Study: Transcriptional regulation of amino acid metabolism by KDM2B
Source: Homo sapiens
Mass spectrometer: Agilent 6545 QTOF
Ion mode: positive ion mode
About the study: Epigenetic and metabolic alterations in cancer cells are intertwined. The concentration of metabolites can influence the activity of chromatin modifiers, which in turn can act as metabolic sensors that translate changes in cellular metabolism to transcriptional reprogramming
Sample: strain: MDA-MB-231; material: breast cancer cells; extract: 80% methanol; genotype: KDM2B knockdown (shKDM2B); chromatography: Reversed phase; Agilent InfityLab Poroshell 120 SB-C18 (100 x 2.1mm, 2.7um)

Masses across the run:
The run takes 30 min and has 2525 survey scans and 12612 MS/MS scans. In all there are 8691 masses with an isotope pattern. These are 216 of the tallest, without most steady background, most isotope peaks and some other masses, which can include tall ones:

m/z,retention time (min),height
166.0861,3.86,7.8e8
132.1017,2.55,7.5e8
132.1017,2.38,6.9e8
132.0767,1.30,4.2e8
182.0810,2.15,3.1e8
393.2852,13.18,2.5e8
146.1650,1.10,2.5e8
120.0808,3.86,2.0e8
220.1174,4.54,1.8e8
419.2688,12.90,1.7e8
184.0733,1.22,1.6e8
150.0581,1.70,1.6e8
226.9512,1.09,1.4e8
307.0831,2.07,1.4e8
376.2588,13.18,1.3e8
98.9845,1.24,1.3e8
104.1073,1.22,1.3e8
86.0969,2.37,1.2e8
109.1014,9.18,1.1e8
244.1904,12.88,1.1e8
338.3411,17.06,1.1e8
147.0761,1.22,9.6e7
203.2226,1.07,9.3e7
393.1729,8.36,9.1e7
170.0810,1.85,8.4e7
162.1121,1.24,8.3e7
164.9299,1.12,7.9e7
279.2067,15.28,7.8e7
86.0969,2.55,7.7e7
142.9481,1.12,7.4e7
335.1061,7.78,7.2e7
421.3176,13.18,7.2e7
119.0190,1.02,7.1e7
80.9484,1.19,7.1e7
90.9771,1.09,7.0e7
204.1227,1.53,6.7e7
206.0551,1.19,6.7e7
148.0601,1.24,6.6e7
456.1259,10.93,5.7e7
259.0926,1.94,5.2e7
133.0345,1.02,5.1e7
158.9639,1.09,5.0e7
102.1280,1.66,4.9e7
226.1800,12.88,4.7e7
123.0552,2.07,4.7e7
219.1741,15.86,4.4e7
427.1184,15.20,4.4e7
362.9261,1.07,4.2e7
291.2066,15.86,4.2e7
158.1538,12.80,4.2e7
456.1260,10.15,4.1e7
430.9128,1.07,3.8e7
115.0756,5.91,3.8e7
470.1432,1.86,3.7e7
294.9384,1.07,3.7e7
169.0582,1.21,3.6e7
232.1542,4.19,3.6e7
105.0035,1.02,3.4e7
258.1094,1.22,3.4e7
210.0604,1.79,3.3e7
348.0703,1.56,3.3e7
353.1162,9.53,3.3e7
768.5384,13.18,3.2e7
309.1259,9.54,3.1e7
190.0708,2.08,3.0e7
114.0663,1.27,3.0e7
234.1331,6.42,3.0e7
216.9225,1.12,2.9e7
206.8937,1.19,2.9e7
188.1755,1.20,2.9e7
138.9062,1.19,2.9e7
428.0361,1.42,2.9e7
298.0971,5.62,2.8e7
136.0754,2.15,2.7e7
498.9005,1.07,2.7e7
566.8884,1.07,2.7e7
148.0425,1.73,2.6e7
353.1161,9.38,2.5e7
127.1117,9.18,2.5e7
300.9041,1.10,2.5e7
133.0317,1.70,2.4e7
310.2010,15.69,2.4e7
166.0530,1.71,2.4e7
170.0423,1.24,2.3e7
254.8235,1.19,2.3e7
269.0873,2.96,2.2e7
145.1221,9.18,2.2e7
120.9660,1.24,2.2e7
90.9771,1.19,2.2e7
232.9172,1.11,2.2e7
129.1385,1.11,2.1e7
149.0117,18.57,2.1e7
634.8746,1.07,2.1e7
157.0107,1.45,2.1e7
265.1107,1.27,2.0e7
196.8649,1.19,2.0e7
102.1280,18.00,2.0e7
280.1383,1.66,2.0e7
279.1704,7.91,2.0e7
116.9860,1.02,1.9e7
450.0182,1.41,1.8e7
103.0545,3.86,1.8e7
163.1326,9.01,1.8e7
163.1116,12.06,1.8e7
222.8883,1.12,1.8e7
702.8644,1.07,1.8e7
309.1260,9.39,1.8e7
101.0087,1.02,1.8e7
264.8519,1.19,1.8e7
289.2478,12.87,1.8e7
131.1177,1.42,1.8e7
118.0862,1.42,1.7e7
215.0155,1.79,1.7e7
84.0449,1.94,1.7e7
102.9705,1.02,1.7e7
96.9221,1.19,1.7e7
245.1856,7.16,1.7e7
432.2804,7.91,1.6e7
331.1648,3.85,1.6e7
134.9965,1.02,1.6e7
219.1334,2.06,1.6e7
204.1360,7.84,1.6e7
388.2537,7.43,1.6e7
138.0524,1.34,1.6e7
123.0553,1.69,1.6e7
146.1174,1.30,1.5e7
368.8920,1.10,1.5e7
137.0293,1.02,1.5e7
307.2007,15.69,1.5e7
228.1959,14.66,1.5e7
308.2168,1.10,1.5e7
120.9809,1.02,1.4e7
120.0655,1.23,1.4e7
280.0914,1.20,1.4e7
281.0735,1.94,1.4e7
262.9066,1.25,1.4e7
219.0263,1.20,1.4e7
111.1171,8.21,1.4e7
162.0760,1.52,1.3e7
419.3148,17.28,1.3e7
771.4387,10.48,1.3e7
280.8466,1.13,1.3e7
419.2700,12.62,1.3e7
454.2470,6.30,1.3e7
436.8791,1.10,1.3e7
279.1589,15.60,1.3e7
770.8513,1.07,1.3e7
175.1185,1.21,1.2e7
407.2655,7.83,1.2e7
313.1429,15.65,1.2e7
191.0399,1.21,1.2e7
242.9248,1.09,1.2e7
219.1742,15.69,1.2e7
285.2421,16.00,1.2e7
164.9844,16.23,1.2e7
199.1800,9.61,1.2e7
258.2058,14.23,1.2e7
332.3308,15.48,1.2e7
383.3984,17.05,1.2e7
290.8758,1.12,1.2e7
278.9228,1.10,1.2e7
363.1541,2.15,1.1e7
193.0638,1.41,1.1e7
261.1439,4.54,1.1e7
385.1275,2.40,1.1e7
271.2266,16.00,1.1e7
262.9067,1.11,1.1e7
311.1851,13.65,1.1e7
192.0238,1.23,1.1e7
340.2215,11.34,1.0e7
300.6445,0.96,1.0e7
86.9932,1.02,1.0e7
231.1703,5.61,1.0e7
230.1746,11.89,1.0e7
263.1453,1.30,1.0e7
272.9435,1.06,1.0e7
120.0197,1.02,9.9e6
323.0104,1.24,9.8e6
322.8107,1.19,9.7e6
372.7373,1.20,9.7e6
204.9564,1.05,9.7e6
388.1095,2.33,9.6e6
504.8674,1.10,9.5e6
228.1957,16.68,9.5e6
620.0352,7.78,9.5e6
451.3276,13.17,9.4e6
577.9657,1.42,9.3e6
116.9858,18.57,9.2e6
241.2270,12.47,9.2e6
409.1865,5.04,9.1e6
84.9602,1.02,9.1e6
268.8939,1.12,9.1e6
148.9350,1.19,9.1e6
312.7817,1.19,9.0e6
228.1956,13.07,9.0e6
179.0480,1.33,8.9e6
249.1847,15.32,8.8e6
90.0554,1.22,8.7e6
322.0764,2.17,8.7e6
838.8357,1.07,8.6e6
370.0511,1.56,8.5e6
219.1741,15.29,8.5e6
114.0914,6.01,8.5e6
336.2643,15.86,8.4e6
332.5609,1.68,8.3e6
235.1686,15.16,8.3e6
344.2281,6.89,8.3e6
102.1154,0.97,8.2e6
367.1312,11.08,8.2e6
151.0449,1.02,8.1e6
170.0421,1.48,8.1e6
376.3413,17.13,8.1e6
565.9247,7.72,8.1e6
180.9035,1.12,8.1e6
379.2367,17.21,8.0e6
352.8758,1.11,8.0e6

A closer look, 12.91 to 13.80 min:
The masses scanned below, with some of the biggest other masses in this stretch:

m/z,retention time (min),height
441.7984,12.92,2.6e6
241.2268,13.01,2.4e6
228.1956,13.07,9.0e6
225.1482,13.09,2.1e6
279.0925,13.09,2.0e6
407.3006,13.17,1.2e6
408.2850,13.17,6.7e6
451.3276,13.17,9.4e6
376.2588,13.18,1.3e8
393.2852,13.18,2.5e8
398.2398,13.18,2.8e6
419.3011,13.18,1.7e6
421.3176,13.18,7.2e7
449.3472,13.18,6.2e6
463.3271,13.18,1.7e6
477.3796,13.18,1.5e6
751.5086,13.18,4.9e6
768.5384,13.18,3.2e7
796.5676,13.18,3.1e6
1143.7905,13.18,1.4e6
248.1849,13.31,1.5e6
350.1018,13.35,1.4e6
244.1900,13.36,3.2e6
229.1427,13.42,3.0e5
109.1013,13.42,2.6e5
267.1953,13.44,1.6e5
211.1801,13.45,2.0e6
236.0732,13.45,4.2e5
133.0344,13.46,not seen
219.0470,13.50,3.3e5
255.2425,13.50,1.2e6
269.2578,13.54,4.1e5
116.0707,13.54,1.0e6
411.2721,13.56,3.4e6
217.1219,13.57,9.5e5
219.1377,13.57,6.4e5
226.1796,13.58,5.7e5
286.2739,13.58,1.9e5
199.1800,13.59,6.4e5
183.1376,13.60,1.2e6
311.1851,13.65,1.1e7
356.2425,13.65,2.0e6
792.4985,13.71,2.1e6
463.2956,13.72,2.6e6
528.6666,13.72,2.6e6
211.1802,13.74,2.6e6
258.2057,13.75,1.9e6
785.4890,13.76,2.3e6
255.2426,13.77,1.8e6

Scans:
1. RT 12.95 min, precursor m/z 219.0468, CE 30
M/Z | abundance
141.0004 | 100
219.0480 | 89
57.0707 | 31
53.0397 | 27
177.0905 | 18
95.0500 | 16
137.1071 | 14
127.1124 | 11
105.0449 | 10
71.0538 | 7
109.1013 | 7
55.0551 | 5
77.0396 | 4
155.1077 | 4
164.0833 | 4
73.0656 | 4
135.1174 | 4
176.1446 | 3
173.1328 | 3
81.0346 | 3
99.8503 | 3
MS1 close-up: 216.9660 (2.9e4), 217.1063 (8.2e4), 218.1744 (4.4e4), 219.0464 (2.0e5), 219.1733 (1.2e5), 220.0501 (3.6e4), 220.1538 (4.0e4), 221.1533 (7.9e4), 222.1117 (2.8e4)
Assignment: Best ion formula, uncertain: C12H11O2S+. This ion alone may not settle the call.
Peaks:
- m/z 53.0397 C4H5+
- m/z 55.0551 C4H7+
- m/z 77.0396 C6H5+
- m/z 95.0500 C6H7O+
- m/z 141.0004 C6H5O2S+ (loss of C6H6)
- m/z 219.0480 C12H11O2S+ precursor

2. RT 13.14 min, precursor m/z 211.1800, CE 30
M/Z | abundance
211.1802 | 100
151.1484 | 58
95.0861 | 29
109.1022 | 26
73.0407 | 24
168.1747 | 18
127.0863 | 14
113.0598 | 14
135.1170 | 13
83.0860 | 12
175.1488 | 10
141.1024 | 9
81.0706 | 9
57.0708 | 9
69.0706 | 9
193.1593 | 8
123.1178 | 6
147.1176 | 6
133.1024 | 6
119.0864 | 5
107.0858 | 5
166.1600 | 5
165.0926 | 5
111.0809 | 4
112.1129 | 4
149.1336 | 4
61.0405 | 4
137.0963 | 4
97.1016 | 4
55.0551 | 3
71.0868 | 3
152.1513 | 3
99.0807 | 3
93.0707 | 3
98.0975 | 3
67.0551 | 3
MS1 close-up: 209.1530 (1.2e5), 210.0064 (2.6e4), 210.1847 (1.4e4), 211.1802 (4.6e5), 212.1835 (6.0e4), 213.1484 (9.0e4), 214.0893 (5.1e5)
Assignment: C12H23N2O+; most likely C12H22N2O as [M+H]+. No structure assigned.
Peaks:
- m/z 55.0551 C4H7+
- m/z 57.0708 C4H9+
- m/z 67.0551 C5H7+
- m/z 69.0706 C5H9+
- m/z 71.0868 C5H11+
- m/z 73.0407 C2H5N2O+
- m/z 81.0706 C6H9+
- m/z 83.0860 C6H11+
- m/z 93.0707 C7H9+
- m/z 95.0861 C7H11+
- m/z 97.1016 C7H13+
- m/z 98.0975 C6H12N+
- m/z 99.0807 C6H11O+
- m/z 107.0858 C8H11+
- m/z 109.1022 C8H13+
- m/z 111.0809 C7H11O+
- m/z 112.1129 C7H14N+ (loss of C5H9NO)
- m/z 119.0864 C9H11+
- m/z 123.1178 C9H15+ (loss of C3H8N2O)
- m/z 127.0863 C6H11N2O+ (loss of C6H12)
- m/z 133.1024 C10H13+
- m/z 135.1170 C10H15+ (loss of C2H8N2O)
- m/z 137.0963 C9H13O+ (loss of C3H10N2)
- m/z 141.1024 C7H13N2O+ (loss of C5H10)
- m/z 147.1176 C11H15+
- m/z 149.1336 C11H17+ (loss of CH6N2O)
- m/z 151.1484 C11H19+ (loss of CH4N2O)
- m/z 166.1600 C11H20N+ (loss of CH3NO)
- m/z 168.1747 C11H22N+ (loss of HNCO)
- m/z 211.1802 C12H23N2O+ precursor

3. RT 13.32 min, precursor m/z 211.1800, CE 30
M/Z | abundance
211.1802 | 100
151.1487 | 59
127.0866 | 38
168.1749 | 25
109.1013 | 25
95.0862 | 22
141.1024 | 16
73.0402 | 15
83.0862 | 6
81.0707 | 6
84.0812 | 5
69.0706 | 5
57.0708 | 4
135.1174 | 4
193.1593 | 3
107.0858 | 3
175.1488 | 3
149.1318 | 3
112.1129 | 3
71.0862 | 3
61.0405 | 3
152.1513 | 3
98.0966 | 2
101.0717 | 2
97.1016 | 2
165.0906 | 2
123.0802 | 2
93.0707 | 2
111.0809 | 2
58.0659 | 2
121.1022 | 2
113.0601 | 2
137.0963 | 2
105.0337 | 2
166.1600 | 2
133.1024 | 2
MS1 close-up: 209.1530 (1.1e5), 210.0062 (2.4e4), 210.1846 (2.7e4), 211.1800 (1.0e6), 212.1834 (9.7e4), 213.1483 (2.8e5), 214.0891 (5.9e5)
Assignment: Ion formula C12H23N2O+; adduct and structure open.
Peaks:
- m/z 57.0708 C4H9+
- m/z 69.0706 C5H9+
- m/z 71.0862 C5H11+
- m/z 73.0402 C2H5N2O+
- m/z 81.0707 C6H9+
- m/z 83.0862 C6H11+
- m/z 84.0812 C5H10N+
- m/z 95.0862 C7H11+
- m/z 98.0966 C6H12N+
- m/z 107.0858 C8H11+
- m/z 109.1013 C8H13+
- m/z 112.1129 C7H14N+ (loss of C5H9NO)
- m/z 127.0866 C6H11N2O+ (loss of C6H12)
- m/z 135.1174 C10H15+ (loss of C2H8N2O)
- m/z 141.1024 C7H13N2O+ (loss of C5H10)
- m/z 151.1487 C11H19+ (loss of CH4N2O)
- m/z 168.1749 C11H22N+ (loss of HNCO)
- m/z 211.1802 C12H23N2O+ precursor

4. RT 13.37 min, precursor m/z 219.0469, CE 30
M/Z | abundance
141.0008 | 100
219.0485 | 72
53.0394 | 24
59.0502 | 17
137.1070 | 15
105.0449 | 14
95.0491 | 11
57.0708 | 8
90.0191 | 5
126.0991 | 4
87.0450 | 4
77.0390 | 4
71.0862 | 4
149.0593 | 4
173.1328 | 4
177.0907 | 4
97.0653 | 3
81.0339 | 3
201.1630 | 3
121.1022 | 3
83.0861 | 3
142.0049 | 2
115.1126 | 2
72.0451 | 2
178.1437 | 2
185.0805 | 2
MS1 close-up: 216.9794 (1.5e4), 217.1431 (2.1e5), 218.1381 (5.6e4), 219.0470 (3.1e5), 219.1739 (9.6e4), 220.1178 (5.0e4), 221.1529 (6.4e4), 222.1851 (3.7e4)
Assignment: C12H10O2S, seen as [M+H]+; assigned to Diphenylsulfone, O=S(=O)(c1ccccc1)c1ccccc1. Class: Benzene and substituted derivatives.
Peaks:
- m/z 53.0394 C4H5+
- m/z 87.0450 C4H7O2+
- m/z 95.0491 C6H7O+
- m/z 141.0008 C6H5O2S+ (*S(=O)(=O)c1ccccc1)
- m/z 219.0485 C12H11O2S+ precursor
Chance of each structure for C12H10O2S [M+H]+:
- Diphenylsulfone, O=S(=O)(c1ccccc1)c1ccccc1, p=0.90
- none of these, p=0.10

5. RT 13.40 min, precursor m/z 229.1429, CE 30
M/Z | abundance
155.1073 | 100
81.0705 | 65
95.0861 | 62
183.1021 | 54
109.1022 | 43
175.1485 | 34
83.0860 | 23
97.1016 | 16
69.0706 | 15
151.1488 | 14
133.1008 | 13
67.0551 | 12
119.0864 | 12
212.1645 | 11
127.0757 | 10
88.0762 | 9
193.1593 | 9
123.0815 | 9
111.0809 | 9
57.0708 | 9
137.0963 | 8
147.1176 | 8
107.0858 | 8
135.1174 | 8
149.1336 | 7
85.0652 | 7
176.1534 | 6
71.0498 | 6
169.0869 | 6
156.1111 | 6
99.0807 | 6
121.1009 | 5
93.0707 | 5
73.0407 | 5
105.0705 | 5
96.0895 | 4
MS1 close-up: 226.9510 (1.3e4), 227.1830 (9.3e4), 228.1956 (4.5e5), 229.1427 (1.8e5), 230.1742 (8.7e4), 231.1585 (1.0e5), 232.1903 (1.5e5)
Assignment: C12H21O4+; most likely C12H20O4 as [M+H]+. No structure assigned.
Peaks:
- m/z 57.0708 C4H9+
- m/z 67.0551 C5H7+
- m/z 69.0706 C5H9+
- m/z 71.0498 C4H7O+
- m/z 81.0705 C6H9+
- m/z 83.0860 C6H11+
- m/z 85.0652 C5H9O+
- m/z 93.0707 C7H9+
- m/z 95.0861 C7H11+
- m/z 97.1016 C7H13+
- m/z 99.0807 C6H11O+
- m/z 105.0705 C8H9+
- m/z 107.0858 C8H11+
- m/z 109.1022 C8H13+
- m/z 111.0809 C7H11O+
- m/z 119.0864 C9H11+
- m/z 121.1009 C9H13+
- m/z 123.0815 C8H11O+
- m/z 127.0757 C7H11O2+
- m/z 133.1008 C10H13+
- m/z 135.1174 C10H15+ (loss of C2H6O4)
- m/z 137.0963 C9H13O+ (loss of C3H8O3)
- m/z 147.1176 C11H15+
- m/z 149.1336 C11H17+ (loss of CH4O4)
- m/z 151.1488 C11H19+ (loss of CH2O4)
- m/z 155.1073 C9H15O2+ (loss of C3H6O2)
- m/z 169.0869 C9H13O3+ (loss of C3H8O)
- m/z 183.1021 C10H15O3+ (loss of C2H6O)

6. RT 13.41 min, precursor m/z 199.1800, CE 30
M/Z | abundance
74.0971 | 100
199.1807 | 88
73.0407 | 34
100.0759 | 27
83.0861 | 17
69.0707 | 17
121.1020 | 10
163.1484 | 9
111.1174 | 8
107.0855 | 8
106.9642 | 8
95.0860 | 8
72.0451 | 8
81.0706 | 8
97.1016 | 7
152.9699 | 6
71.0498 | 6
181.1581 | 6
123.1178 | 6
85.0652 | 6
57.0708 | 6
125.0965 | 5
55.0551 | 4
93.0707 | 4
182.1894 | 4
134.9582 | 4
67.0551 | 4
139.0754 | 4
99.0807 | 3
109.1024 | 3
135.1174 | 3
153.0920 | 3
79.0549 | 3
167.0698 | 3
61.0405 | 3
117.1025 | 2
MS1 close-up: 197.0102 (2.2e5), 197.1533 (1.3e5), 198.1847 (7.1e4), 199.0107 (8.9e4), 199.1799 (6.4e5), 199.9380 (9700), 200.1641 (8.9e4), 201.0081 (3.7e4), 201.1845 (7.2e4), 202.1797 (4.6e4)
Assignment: C11H23N2O+; most likely C11H22N2O as [M+H]+. No structure assigned.
Peaks:
- m/z 55.0551 C4H7+
- m/z 57.0708 C4H9+
- m/z 69.0707 C5H9+
- m/z 71.0498 C4H7O+
- m/z 72.0451 C3H6NO+
- m/z 73.0407 C2H5N2O+
- m/z 74.0971 C4H12N+
- m/z 81.0706 C6H9+
- m/z 83.0861 C6H11+
- m/z 85.0652 C5H9O+
- m/z 93.0707 C7H9+
- m/z 95.0860 C7H11+
- m/z 97.1016 C7H13+
- m/z 100.0759 C5H10NO+ (loss of C6H13N)
- m/z 107.0855 C8H11+
- m/z 111.1174 C8H15+ (loss of C3H8N2O)
- m/z 121.1020 C9H13+
- m/z 123.1178 C9H15+ (loss of C2H8N2O)
- m/z 125.0965 C8H13O+ (loss of C3H10N2)
- m/z 199.1807 C11H23N2O+ precursor
Chance of each structure for C11H22N2O [M+H]+:
- 3-cyclohexyl-1,1-diethylurea, CCN(CC)C(=O)NC1CCCCC1, p=0.10
- none of these, p=0.90

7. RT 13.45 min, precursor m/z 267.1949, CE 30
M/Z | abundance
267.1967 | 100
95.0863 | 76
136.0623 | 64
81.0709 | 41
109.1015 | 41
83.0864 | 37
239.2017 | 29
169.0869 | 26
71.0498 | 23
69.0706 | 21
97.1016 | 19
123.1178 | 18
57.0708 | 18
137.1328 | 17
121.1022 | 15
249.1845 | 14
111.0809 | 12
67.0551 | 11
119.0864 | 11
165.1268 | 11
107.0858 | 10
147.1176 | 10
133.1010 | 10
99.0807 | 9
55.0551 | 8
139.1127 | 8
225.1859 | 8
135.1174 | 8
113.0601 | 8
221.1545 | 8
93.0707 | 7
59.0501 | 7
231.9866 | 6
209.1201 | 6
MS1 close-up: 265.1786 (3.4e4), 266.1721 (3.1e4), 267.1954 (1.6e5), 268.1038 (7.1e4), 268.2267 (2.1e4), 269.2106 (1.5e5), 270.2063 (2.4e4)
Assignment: Ion formula C16H27O3+; adduct and structure open.
Peaks:
- m/z 55.0551 C4H7+
- m/z 57.0708 C4H9+
- m/z 59.0501 C3H7O+
- m/z 67.0551 C5H7+
- m/z 69.0706 C5H9+
- m/z 71.0498 C4H7O+
- m/z 81.0709 C6H9+
- m/z 83.0864 C6H11+
- m/z 93.0707 C7H9+
- m/z 95.0863 C7H11+
- m/z 97.1016 C7H13+
- m/z 99.0807 C6H11O+
- m/z 107.0858 C8H11+
- m/z 109.1015 C8H13+
- m/z 111.0809 C7H11O+
- m/z 113.0601 C6H9O2+
- m/z 119.0864 C9H11+
- m/z 121.1022 C9H13+
- m/z 123.1178 C9H15+
- m/z 133.1010 C10H13+
- m/z 135.1174 C10H15+
- m/z 137.1328 C10H17+
- m/z 139.1127 C9H15O+
- m/z 147.1176 C11H15+
- m/z 169.0869 C9H13O3+ (loss of C7H14)
- m/z 221.1545 C14H21O2+ (loss of C2H6O)
- m/z 225.1859 C14H25O2+ (loss of C2H2O)
- m/z 239.2017 C15H27O2+ (loss of CO)
- m/z 267.1967 C16H27O3+ precursor

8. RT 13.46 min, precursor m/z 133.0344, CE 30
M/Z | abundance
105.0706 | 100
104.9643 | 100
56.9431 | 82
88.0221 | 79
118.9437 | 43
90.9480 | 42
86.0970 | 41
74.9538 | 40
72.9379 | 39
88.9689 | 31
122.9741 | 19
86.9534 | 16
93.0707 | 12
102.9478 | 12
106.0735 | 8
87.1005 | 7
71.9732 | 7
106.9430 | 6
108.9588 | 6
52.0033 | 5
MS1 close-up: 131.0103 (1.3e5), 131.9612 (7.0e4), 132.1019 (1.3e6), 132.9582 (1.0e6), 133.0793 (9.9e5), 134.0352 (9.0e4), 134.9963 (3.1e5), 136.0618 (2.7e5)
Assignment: Reads as inorganic or metal-containing ion. A better scan would help confirm this.

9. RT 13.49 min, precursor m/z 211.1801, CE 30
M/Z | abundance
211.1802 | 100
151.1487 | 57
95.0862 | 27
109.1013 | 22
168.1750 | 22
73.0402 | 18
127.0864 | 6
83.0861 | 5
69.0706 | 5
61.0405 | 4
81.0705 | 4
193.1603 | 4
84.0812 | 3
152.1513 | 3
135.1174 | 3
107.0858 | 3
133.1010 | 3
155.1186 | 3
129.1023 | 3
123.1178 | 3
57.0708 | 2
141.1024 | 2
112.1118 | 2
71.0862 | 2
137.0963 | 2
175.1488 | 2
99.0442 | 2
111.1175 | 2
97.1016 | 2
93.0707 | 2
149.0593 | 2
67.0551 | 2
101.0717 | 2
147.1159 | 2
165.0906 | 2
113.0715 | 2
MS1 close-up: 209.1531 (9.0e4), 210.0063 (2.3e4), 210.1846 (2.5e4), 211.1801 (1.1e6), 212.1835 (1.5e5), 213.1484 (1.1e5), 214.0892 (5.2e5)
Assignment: Ion formula C12H23N2O+; adduct and structure open.
Peaks:
- m/z 57.0708 C4H9+
- m/z 69.0706 C5H9+
- m/z 73.0402 C2H5N2O+
- m/z 81.0705 C6H9+
- m/z 83.0861 C6H11+
- m/z 84.0812 C5H10N+
- m/z 95.0862 C7H11+
- m/z 107.0858 C8H11+
- m/z 109.1013 C8H13+
- m/z 112.1118 C7H14N+ (loss of C5H9NO)
- m/z 123.1178 C9H15+ (loss of C3H8N2O)
- m/z 127.0864 C6H11N2O+ (loss of C6H12)
- m/z 129.1023 C6H13N2O+ (loss of C6H10)
- m/z 133.1010 C10H13+
- m/z 135.1174 C10H15+ (loss of C2H8N2O)
- m/z 141.1024 C7H13N2O+ (loss of C5H10)
- m/z 151.1487 C11H19+ (loss of CH4N2O)
- m/z 155.1186 C8H15N2O+ (loss of C4H8)
- m/z 168.1750 C11H22N+ (loss of HNCO)
- m/z 211.1802 C12H23N2O+ precursor

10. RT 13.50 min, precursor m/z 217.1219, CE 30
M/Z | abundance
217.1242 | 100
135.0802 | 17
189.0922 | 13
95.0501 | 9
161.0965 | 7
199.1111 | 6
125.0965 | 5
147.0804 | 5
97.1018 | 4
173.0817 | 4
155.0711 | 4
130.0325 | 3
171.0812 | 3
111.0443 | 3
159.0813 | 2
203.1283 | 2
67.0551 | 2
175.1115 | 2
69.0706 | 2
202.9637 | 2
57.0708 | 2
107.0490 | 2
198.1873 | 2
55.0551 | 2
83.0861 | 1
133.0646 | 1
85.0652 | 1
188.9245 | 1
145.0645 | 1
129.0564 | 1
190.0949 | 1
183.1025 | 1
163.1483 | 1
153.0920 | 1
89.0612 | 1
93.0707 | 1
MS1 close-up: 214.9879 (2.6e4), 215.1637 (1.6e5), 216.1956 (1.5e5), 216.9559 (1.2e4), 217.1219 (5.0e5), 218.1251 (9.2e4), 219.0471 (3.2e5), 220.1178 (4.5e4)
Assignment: Ion formula C14H17O2+; adduct and structure open.
Peaks:
- m/z 55.0551 C4H7+
- m/z 57.0708 C4H9+
- m/z 67.0551 C5H7+
- m/z 69.0706 C5H9+
- m/z 83.0861 C6H11+
- m/z 85.0652 C5H9O+
- m/z 93.0707 C7H9+
- m/z 95.0501 C6H7O+
- m/z 97.1018 C7H13+
- m/z 107.0490 C7H7O+
- m/z 111.0443 C6H7O2+
- m/z 125.0965 C8H13O+ (loss of C6H4O)
- m/z 133.0646 C9H9O+ (loss of C5H8O)
- m/z 135.0802 C9H11O+ (loss of C5H6O)
- m/z 145.0645 C10H9O+ (loss of C4H8O)
- m/z 147.0804 C10H11O+ (loss of C4H6O)
- m/z 153.0920 C9H13O2+ (loss of C5H4)
- m/z 159.0813 C11H11O+ (loss of C3H6O)
- m/z 161.0965 C11H13O+ (loss of C3H4O)
- m/z 171.0812 C12H11O+ (loss of C2H6O)
- m/z 175.1115 C12H15O+ (loss of C2H2O)
- m/z 189.0922 C12H13O2+ (loss of C2H4)
- m/z 217.1242 C14H17O2+ precursor
Chance of each structure for C14H16O2 [M+H]+:
- 4-(4-ethoxyphenyl)cyclohex-3-en-1-one, CCOc1ccc(C2=CCC(=O)CC2)cc1, p=0.19
- none of these, p=0.81

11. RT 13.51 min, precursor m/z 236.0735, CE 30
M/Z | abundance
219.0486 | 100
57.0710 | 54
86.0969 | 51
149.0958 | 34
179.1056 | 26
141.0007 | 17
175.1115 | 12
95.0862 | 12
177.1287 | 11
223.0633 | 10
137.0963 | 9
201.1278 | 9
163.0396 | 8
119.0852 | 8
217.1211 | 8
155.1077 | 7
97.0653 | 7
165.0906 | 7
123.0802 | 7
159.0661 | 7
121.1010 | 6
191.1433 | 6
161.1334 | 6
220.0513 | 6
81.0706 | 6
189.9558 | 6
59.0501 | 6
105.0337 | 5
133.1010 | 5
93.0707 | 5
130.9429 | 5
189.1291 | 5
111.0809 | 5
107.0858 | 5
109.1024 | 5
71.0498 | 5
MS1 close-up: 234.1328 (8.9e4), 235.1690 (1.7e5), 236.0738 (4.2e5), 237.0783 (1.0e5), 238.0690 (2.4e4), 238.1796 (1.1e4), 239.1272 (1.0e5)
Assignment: Comes out with scan 4, and together they fit one molecule, C12H10O2S, as [M+H]+ there and [M+NH4]+ here. So this ion is probably C12H14NO2S+.
Peaks:
- m/z 57.0710 C4H9+
- m/z 59.0501 C3H7O+
- m/z 71.0498 C4H7O+
- m/z 81.0706 C6H9+
- m/z 93.0707 C7H9+
- m/z 95.0862 C7H11+
- m/z 97.0653 C6H9O+
- m/z 105.0337 C7H5O+
- m/z 107.0858 C8H11+
- m/z 111.0809 C7H11O+
- m/z 119.0852 C9H11+
- m/z 121.1010 C9H13+
- m/z 123.0802 C8H11O+
- m/z 133.1010 C10H13+
- m/z 137.0963 C9H13O+ (loss of C3HNOS)
- m/z 141.0007 C6H5O2S+ (loss of C6H9N)
- m/z 149.0958 C10H13O+ (loss of C2HNOS)
- m/z 165.0906 C10H13O2+ (loss of C2HNS)
- m/z 219.0486 C12H11O2S+ (loss of NH3)
Chance of each structure for C12H10O2S [M+NH4]+:
- Diphenylsulfone, O=S(=O)(c1ccccc1)c1ccccc1, p=0.30
- none of these, p=0.70

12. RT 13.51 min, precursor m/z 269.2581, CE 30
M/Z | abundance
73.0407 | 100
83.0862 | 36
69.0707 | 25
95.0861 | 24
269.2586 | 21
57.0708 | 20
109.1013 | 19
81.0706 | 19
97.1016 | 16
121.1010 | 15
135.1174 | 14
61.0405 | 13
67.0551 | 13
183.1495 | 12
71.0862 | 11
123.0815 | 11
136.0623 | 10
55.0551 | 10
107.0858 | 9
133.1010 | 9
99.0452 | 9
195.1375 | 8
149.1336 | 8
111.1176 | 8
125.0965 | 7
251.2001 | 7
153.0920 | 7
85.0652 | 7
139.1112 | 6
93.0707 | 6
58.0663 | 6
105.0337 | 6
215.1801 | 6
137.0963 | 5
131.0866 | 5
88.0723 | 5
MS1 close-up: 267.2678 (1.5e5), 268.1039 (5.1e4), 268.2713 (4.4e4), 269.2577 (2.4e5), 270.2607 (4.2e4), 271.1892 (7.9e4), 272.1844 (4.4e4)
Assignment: C16H33N2O+; most likely C16H32N2O as [M+H]+. No structure assigned.
Peaks:
- m/z 55.0551 C4H7+
- m/z 57.0708 C4H9+
- m/z 58.0663 C3H8N+
- m/z 67.0551 C5H7+
- m/z 69.0707 C5H9+
- m/z 71.0862 C5H11+
- m/z 73.0407 C2H5N2O+
- m/z 81.0706 C6H9+
- m/z 83.0862 C6H11+
- m/z 85.0652 C5H9O+
- m/z 93.0707 C7H9+
- m/z 95.0861 C7H11+
- m/z 97.1016 C7H13+
- m/z 107.0858 C8H11+
- m/z 109.1013 C8H13+
- m/z 111.1176 C8H15+
- m/z 121.1010 C9H13+
- m/z 123.0815 C8H11O+
- m/z 125.0965 C8H13O+
- m/z 131.0866 C10H11+
- m/z 133.1010 C10H13+
- m/z 135.1174 C10H15+
- m/z 137.0963 C9H13O+
- m/z 183.1495 C10H19N2O+ (loss of C6H14)
- m/z 269.2586 C16H33N2O+ precursor

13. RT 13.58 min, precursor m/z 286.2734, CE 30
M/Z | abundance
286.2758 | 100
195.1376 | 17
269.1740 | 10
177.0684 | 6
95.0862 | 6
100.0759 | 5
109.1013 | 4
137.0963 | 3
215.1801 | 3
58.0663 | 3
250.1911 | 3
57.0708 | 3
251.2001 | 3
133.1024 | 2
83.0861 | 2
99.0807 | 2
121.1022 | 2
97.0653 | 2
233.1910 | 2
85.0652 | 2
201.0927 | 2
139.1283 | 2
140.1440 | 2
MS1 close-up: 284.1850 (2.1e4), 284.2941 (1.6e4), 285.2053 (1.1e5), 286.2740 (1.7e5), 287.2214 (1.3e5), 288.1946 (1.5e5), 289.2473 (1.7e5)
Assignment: Best ion formula, uncertain: C17H36NO2+.

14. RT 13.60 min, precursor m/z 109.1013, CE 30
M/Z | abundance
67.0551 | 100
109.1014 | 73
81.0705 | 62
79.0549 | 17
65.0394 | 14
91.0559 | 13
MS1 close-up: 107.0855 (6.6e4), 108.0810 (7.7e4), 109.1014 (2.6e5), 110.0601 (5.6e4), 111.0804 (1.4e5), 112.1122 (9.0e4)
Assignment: Ion formula C8H13+; adduct and structure open.
Peaks:
- m/z 65.0394 C5H5+ (loss of C3H8)
- m/z 67.0551 C5H7+ (loss of C3H6)
- m/z 79.0549 C6H7+ (loss of C2H6)
- m/z 81.0705 C6H9+ (loss of C2H4)
- m/z 109.1014 C8H13+ precursor

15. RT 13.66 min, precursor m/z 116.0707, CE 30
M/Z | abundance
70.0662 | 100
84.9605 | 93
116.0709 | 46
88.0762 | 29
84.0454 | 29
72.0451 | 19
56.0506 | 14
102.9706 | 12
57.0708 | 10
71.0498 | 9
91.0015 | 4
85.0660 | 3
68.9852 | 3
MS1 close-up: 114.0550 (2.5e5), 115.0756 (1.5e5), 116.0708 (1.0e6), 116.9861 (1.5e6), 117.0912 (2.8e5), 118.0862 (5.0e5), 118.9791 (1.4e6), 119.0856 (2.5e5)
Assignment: C5H10NO2+; most likely C5H9NO2 as [M+H]+. No structure assigned. A better scan would help confirm this.
Peaks:
- m/z 56.0506 C3H6N+ (loss of C2H4O2)
- m/z 57.0708 C4H9+ (loss of CHNO2)
- m/z 70.0662 C4H8N+ (loss of CH2O2)
- m/z 71.0498 C4H7O+ (loss of CH3NO)
- m/z 72.0451 C3H6NO+ (loss of C2H4O)
- m/z 84.0454 C4H6NO+ (loss of CH4O)
- m/z 88.0762 C4H10NO+ (loss of CO)
- m/z 116.0709 C5H10NO2+ precursor

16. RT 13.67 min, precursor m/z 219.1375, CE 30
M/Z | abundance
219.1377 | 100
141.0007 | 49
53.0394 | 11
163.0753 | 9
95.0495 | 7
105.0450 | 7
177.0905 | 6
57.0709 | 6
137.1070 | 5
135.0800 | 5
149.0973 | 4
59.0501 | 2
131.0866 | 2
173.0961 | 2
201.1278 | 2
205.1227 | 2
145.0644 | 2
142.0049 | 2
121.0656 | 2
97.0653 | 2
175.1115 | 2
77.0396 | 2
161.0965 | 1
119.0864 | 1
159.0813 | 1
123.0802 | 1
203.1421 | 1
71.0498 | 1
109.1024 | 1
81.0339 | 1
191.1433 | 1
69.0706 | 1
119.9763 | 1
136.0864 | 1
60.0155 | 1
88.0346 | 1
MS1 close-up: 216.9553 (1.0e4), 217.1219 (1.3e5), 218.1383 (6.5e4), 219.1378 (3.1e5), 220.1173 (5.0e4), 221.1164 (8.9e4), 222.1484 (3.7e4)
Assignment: C14H19O2+; most likely C14H18O2 as [M+H]+. No structure assigned.

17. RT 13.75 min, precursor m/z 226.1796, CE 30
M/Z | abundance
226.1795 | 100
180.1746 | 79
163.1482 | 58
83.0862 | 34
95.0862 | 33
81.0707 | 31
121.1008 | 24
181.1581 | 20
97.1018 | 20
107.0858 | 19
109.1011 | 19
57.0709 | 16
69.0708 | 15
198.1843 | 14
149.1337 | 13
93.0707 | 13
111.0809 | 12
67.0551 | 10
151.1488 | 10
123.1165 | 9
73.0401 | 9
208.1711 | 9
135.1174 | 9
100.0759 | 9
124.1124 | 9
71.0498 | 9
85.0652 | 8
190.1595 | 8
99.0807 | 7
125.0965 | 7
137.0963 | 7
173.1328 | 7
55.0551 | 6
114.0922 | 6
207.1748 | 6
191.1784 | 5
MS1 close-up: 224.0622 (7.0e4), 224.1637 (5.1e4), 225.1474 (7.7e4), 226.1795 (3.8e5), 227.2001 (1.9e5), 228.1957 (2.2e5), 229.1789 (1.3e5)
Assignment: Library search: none. Formula: undetermined. Losses from the precursor: H2O to 208.1711, CH3NO to 181.1581, CH2O2 to 180.1746, C2H5NO2 to 151.1488. Small ions: 163.1482 C12H19+, 151.1488 C11H19+, 137.0963 C9H13O+, 135.1174 C10H15+, 125.0965 C8H13O+, 124.1124 C8H14N+, 114.0922 C6H12NO+, 111.0809 C7H11O+, 109.1011 C8H13+, 107.0858 C8H11+, 100.0759 C5H10NO+, 99.0807 C6H11O+, 97.1018 C7H13+, 95.0862 C7H11+, 93.0707 C7H9+, 85.0652 C5H9O+, 83.0862 C6H11+, 71.0498 C4H7O+.

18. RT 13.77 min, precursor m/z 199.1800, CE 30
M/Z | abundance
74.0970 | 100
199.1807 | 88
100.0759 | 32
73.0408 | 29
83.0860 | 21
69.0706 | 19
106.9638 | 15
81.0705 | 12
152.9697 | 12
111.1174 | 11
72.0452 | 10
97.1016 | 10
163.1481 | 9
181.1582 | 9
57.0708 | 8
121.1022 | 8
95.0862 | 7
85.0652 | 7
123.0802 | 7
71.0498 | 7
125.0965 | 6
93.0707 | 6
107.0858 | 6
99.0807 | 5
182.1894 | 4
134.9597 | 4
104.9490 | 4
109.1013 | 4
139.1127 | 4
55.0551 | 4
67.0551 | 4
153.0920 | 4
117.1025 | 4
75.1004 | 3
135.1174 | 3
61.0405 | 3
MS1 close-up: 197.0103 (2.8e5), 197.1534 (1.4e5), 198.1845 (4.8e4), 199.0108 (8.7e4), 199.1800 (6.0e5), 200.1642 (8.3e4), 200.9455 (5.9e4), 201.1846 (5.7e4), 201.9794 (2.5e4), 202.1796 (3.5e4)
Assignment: C11H23N2O+; most likely C11H22N2O as [M+H]+. No structure assigned.
Peaks:
- m/z 57.0708 C4H9+
- m/z 69.0706 C5H9+
- m/z 71.0498 C4H7O+
- m/z 72.0452 C3H6NO+
- m/z 73.0408 C2H5N2O+
- m/z 74.0970 C4H12N+
- m/z 81.0705 C6H9+
- m/z 83.0860 C6H11+
- m/z 85.0652 C5H9O+
- m/z 93.0707 C7H9+
- m/z 95.0862 C7H11+
- m/z 97.1016 C7H13+
- m/z 99.0807 C6H11O+
- m/z 100.0759 C5H10NO+ (loss of C6H13N)
- m/z 107.0858 C8H11+
- m/z 109.1013 C8H13+ (loss of C3H10N2O)
- m/z 111.1174 C8H15+ (loss of C3H8N2O)
- m/z 121.1022 C9H13+
- m/z 125.0965 C8H13O+ (loss of C3H10N2)
- m/z 139.1127 C9H15O+ (loss of C2H8N2)
- m/z 199.1807 C11H23N2O+ precursor
Chance of each structure for C11H22N2O [M+H]+:
- 3-cyclohexyl-1,1-diethylurea, CCN(CC)C(=O)NC1CCCCC1, p=0.10
- none of these, p=0.90

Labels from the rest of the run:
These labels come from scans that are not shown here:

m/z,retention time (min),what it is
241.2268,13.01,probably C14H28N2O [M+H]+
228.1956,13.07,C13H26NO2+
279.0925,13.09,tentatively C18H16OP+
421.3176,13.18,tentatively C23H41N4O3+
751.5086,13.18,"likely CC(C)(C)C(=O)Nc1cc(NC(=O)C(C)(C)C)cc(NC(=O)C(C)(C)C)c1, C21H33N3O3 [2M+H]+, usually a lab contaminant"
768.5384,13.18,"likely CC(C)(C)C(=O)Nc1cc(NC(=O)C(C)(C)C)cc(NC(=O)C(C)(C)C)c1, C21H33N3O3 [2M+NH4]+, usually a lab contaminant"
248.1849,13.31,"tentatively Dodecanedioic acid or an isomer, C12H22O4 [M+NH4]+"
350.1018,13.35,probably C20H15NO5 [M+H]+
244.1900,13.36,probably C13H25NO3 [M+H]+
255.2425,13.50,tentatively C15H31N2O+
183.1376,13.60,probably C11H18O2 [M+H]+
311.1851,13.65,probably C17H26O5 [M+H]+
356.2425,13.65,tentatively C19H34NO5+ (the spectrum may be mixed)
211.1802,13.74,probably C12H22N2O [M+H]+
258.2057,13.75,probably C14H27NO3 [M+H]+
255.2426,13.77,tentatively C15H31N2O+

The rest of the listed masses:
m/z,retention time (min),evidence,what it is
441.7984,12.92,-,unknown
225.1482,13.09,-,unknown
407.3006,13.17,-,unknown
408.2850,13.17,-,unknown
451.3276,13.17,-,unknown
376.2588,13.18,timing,"probably [M+H]+ of the molecule that gives 768.5384 (C21H33N3O3), usually a lab contaminant"
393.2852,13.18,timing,"probably [M+NH4]+ of the molecule that gives 768.5384 (C21H33N3O3), usually a lab contaminant"
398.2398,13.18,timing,"probably [M+Na]+ of the molecule that gives 751.5086 (C21H33N3O3), usually a lab contaminant"
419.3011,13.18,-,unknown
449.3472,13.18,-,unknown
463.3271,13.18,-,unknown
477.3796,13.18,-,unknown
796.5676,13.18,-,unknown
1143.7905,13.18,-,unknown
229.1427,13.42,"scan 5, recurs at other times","probably C12H20O4 [M+H]+ (perhaps background, or a peak's tail)"
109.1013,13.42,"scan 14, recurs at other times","C8H13+ (perhaps background, or a peak's tail)"
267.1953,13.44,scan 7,C16H27O3+
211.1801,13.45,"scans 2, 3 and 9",probably C12H22N2O [M+H]+
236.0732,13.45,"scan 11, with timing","probably [M+NH4]+ of the molecule that gives 219.0470 (Diphenylsulfone), usually a lab contaminant"
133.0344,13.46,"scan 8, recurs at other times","probably an inorganic or metal-containing ion (not in the survey scan, so doubtful) (perhaps background, or a peak's tail)"
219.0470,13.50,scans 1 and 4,"Diphenylsulfone, C12H10O2S [M+H]+, usually a lab contaminant"
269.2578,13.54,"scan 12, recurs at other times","probably C16H32N2O [M+H]+ (perhaps background, or a peak's tail)"
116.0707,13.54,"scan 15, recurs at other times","probably C5H9NO2 [M+H]+ (perhaps background, or a peak's tail)"
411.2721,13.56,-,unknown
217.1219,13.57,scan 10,C14H17O2+
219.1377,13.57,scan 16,probably C14H18O2 [M+H]+
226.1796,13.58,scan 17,unknown
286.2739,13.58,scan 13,tentatively C17H36NO2+
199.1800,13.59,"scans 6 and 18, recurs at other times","probably C11H22N2O [M+H]+ (perhaps background, or a peak's tail)"
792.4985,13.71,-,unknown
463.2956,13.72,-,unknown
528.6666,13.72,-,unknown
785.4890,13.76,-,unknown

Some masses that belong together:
- At 13.18 min, 3 masses probably come from one molecule, likely CC(C)(C)C(=O)Nc1cc(NC(=O)C(C)(C)C)cc(NC(=O)C(C)(C)C)c1 (C21H33N3O3), usually a lab contaminant: 768.5384 [2M+NH4]+, 376.2588 [M+H]+ and 393.2852 [M+NH4]+.
- At 13.18 min, 2 masses probably come from one molecule, likely CC(C)(C)C(=O)Nc1cc(NC(=O)C(C)(C)C)cc(NC(=O)C(C)(C)C)c1 (C21H33N3O3), usually a lab contaminant: 751.5086 [2M+H]+ and 398.2398 [M+Na]+.
- At 13.50 min, 2 masses probably come from one molecule, Diphenylsulfone (C12H10O2S), usually a lab contaminant: 219.0470 [M+H]+ and 236.0732 [M+NH4]+.